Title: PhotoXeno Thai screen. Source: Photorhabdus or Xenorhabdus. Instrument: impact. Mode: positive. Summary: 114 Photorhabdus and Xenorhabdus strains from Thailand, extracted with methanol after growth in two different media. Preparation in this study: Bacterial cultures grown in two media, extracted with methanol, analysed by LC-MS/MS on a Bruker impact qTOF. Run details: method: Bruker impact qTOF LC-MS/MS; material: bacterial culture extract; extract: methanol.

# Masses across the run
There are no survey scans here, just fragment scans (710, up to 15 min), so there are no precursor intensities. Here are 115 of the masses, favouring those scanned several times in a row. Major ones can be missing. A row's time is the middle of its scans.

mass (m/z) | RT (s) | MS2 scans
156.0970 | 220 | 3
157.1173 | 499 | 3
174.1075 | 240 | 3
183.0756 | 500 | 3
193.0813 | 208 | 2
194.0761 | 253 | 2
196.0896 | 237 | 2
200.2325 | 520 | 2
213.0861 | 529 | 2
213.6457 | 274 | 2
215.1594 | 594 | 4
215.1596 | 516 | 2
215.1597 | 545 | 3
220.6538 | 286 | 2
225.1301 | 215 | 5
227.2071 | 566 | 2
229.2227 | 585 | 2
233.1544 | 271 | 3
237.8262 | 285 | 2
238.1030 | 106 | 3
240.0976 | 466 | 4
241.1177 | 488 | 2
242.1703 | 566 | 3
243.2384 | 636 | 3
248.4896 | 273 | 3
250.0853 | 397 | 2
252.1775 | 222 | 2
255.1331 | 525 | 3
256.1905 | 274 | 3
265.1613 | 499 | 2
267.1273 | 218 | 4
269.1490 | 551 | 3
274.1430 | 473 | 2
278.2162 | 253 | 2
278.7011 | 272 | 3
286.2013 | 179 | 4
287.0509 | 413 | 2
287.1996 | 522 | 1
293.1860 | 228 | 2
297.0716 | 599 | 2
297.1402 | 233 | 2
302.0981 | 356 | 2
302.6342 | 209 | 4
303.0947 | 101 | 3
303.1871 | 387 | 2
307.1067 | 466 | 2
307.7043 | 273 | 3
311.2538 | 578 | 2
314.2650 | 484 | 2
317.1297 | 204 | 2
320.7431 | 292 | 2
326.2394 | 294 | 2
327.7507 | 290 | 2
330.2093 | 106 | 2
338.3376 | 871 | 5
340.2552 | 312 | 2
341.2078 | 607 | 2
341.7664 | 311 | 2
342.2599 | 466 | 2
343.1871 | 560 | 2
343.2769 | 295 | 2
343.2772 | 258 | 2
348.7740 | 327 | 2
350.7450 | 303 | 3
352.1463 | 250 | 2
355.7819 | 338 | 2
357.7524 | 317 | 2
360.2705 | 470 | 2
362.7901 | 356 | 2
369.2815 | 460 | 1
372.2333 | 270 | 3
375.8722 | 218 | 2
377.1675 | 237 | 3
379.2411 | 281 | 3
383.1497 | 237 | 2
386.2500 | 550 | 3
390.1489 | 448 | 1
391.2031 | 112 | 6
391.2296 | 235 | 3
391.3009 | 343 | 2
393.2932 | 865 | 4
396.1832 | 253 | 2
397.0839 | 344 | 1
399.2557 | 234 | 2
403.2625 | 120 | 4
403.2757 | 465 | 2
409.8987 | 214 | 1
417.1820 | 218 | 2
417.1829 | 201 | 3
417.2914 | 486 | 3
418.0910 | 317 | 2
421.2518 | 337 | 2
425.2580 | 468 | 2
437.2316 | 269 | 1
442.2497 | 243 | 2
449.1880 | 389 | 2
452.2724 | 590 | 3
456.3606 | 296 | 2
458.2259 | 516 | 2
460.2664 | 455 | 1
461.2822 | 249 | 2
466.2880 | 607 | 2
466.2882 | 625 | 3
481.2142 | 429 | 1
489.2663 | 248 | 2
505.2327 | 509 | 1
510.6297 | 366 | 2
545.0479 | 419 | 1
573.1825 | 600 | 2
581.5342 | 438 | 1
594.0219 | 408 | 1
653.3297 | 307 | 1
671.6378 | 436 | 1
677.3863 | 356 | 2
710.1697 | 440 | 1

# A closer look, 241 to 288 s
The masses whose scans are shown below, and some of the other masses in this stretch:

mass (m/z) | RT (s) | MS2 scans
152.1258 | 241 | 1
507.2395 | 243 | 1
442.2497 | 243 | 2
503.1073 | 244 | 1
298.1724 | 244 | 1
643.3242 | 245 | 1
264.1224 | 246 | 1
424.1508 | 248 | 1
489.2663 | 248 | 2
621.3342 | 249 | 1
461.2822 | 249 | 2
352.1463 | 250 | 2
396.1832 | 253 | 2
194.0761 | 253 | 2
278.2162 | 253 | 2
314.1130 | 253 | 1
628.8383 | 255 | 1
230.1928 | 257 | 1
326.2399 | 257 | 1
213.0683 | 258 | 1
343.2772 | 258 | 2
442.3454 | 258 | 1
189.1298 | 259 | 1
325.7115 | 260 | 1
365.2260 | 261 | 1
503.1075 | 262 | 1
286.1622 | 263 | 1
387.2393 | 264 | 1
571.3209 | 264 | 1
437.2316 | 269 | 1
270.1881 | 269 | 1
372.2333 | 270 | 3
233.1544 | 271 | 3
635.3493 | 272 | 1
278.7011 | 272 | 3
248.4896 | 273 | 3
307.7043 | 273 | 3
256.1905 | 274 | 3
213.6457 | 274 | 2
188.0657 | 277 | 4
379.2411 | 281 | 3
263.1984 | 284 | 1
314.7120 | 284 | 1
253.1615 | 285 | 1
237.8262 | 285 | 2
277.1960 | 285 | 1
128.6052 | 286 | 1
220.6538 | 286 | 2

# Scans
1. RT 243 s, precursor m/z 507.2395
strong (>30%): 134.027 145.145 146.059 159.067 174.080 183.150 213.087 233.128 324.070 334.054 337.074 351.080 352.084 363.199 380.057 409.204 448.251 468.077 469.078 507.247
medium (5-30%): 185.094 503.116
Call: C24H35N4O8+; most likely C24H34N4O8 as [M+H]+. No structure assigned. A better scan would help confirm this.
Structure candidates for C24H34N4O8 [M+H]+, most likely first:
- CC(C)CC(N)C(=O)N1CCCC1C(=O)NC(Cc1ccc(O)cc1)C(=O)NC(CC(=O)O)C(=O)O (in silico), p=0.06
- CCC(C)C(N)C(=O)N1CCCC1C(=O)NC(Cc1ccc(O)cc1)C(=O)NC(CC(=O)O)C(=O)O (in silico), p=0.04
- something else, p=0.90

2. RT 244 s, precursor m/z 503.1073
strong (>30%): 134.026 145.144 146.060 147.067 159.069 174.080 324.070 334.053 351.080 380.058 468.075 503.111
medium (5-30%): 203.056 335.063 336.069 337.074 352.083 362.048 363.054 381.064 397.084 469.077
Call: Reads as metal adduct ion.

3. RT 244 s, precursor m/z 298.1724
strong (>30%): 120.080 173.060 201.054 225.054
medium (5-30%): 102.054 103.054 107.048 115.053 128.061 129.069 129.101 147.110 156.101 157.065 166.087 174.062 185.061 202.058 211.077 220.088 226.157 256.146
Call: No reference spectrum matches. No confident formula. Fragments with one fitting formula: 147.110 C6H15N2O2+, 102.054 C4H8NO2+.

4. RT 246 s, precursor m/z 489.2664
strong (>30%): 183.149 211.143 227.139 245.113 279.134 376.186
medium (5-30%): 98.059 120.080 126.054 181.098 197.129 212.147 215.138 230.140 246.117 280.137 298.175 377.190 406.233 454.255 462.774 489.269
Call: Assigned ions: 298.175 C14H24N3O4+, 227.139 C11H19N2O3+, 211.143 C11H19N2O2+, 183.149 C10H19N2O+. C25H37N4O6+; most likely C25H36N4O6 as [M+H]+. No structure assigned. Likely class: Polypeptides.
Structure candidates for C25H36N4O6 [M+H]+, most likely first:
- CCC(C)C(N)C(=O)N1CCCC1C(=O)N1CCCC1C(=O)NC(Cc1ccc(O)cc1)C(=O)O (in silico), p=0.07
- CC(C)CC(N)C(=O)N1CCCC1C(=O)N1CCCC1C(=O)NC(Cc1ccc(O)cc1)C(=O)O (in silico), p=0.05
- something else, p=0.88

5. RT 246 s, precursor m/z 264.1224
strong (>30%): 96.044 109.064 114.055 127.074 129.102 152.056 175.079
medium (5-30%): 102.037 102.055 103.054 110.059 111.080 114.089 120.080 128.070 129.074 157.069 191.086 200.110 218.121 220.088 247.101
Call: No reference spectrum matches. Tentative formulas, best first: C11H22NO4S+, score 0.15. Fragments with one fitting formula: 102.055 C4H8NO2+.

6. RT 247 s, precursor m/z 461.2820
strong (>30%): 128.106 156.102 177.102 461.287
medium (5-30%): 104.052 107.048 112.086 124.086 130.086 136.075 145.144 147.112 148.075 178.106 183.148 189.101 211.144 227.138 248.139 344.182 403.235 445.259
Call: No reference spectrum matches. Tentative formulas, best first: C22H41N2O8+, score 0.21. Fragments with one fitting formula: 145.144 C6H17N4+.

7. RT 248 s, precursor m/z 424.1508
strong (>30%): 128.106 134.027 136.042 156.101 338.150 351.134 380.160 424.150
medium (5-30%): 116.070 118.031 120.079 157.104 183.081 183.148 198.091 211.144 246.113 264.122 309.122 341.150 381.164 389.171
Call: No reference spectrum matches. Tentative formulas, best first: C19H26N3O6S+, score 0.10. Mass differences fit CO2 to 380.160, C3H2O3 to 338.150. Fragments with one fitting formula: 116.070 C5H10NO2+.

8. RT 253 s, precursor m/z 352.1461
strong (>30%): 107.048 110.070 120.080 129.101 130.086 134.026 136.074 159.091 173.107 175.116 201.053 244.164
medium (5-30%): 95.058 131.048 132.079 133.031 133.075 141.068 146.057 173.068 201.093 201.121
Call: C16H22N3O6+; most likely C16H21N3O6 as [M+H]+. No structure assigned. A better scan would help confirm this.
Structure candidates for C16H21N3O6 [M+H]+, most likely first:
- Cc1cc2nc(C(N)=O)c(=O)n(CC(O)C(O)C(O)CO)c2cc1C, p=0.42
- Cc1ccc2nc(C(N)=O)c(=O)n(CC(O)C(O)C(O)CO)c2c1C, p=0.06
- something else, p=0.52

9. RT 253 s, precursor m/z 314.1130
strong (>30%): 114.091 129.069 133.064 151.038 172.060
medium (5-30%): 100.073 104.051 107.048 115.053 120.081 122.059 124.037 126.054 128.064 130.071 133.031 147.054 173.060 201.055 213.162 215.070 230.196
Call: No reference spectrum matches. No confident formula.

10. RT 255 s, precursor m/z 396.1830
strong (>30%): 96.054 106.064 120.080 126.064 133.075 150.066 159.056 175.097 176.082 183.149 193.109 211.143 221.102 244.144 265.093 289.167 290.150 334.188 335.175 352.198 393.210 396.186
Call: Probably not a sample metabolite as such: calcium adduct ion, CaC16H36O6S+.

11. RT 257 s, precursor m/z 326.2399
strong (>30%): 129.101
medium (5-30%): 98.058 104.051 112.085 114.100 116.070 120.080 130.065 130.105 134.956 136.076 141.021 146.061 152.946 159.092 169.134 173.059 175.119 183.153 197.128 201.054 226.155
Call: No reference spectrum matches. No confident formula. Fragments with one fitting formula: 116.070 C5H10NO2+, 114.100 C5H12N3+.

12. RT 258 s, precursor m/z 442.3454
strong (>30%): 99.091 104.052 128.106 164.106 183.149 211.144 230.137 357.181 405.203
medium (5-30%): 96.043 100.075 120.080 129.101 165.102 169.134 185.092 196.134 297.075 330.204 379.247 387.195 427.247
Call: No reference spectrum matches. No confident formula. Fragments with one fitting formula: 99.091 C5H11N2+.

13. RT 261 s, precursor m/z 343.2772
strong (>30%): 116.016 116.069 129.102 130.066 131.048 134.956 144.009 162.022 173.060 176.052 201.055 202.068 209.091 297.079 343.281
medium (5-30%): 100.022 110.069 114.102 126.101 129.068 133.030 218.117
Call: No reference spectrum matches. No confident formula. Fragments with one fitting formula: 116.069 C5H10NO2+.

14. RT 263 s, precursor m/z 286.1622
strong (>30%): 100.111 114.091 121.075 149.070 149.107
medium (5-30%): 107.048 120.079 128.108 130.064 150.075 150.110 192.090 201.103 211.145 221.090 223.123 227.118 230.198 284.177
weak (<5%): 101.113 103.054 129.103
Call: Ion formula probably C15H20N5O+. A better scan would help confirm this.

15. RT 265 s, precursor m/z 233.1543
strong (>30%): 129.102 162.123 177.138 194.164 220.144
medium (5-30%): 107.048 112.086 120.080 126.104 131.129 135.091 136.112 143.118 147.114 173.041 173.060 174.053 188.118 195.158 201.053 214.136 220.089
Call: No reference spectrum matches. No confident formula. Fragments with one fitting formula: 131.129 C5H15N4+.

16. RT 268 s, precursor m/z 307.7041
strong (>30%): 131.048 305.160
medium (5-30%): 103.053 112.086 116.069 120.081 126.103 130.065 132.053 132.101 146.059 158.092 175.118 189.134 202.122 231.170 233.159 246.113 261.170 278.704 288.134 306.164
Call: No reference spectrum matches. No confident formula.

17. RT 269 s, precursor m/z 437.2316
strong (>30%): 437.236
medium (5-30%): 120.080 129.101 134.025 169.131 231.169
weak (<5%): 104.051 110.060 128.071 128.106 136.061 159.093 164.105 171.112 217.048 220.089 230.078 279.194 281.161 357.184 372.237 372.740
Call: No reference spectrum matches. No confident formula.

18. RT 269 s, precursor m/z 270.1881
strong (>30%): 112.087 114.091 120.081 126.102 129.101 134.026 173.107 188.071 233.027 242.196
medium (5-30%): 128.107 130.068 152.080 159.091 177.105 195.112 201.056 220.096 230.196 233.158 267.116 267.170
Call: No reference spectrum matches. No confident formula.

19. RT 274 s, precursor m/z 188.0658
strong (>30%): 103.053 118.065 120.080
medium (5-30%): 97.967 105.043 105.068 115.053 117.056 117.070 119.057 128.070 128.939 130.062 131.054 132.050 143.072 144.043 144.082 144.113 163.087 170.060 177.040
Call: Ion formula C9H11NNaO2+; adduct and structure open. Likely class: Carboxylic acids and derivatives. This ion alone may not settle the call.

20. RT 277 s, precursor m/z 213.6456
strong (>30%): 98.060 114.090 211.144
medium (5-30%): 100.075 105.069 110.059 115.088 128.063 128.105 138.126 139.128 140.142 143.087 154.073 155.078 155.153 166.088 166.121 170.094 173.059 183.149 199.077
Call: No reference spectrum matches. No confident formula.

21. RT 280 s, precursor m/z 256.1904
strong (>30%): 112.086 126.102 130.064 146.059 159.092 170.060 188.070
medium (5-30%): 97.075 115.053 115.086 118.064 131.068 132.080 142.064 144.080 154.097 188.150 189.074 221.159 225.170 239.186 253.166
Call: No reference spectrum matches. No confident formula.

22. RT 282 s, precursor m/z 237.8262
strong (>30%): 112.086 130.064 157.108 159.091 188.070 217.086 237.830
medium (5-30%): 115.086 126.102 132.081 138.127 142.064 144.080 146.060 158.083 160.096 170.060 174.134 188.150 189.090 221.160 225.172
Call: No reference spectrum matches. No confident formula.

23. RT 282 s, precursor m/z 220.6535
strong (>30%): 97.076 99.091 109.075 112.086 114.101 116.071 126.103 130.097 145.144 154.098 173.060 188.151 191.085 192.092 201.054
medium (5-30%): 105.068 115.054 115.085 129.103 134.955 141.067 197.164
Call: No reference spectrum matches. No confident formula.

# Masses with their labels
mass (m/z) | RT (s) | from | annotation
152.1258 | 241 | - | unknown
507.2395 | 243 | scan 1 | probably C24H34N4O8 [M+H]+
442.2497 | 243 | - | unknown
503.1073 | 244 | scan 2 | probably a metal adduct ion
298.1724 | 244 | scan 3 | unknown
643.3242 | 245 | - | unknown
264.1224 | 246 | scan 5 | unknown
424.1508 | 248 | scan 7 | unknown
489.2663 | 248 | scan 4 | probably C25H36N4O6 [M+H]+
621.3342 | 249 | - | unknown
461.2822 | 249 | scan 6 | unknown
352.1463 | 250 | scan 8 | probably C16H21N3O6 [M+H]+
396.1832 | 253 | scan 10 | probably a calcium adduct ion
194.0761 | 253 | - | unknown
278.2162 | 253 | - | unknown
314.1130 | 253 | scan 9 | unknown
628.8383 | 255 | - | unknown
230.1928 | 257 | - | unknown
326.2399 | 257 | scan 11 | unknown
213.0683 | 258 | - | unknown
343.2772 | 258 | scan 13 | unknown
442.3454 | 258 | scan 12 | unknown
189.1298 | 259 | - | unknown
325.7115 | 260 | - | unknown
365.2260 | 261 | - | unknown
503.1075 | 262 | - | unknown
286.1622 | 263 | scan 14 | tentatively C15H20N5O+
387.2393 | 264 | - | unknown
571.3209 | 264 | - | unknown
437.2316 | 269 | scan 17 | unknown
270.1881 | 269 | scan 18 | unknown
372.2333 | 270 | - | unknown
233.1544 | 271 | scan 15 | unknown
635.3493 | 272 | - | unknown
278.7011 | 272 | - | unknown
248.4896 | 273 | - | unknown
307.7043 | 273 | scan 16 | unknown
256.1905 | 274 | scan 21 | unknown
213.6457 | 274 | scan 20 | unknown
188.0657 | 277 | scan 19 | probably C9H11NNaO2+
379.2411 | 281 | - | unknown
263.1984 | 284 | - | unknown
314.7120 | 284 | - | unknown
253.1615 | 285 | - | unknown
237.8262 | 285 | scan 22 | unknown
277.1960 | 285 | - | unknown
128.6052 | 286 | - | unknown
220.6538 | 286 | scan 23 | unknown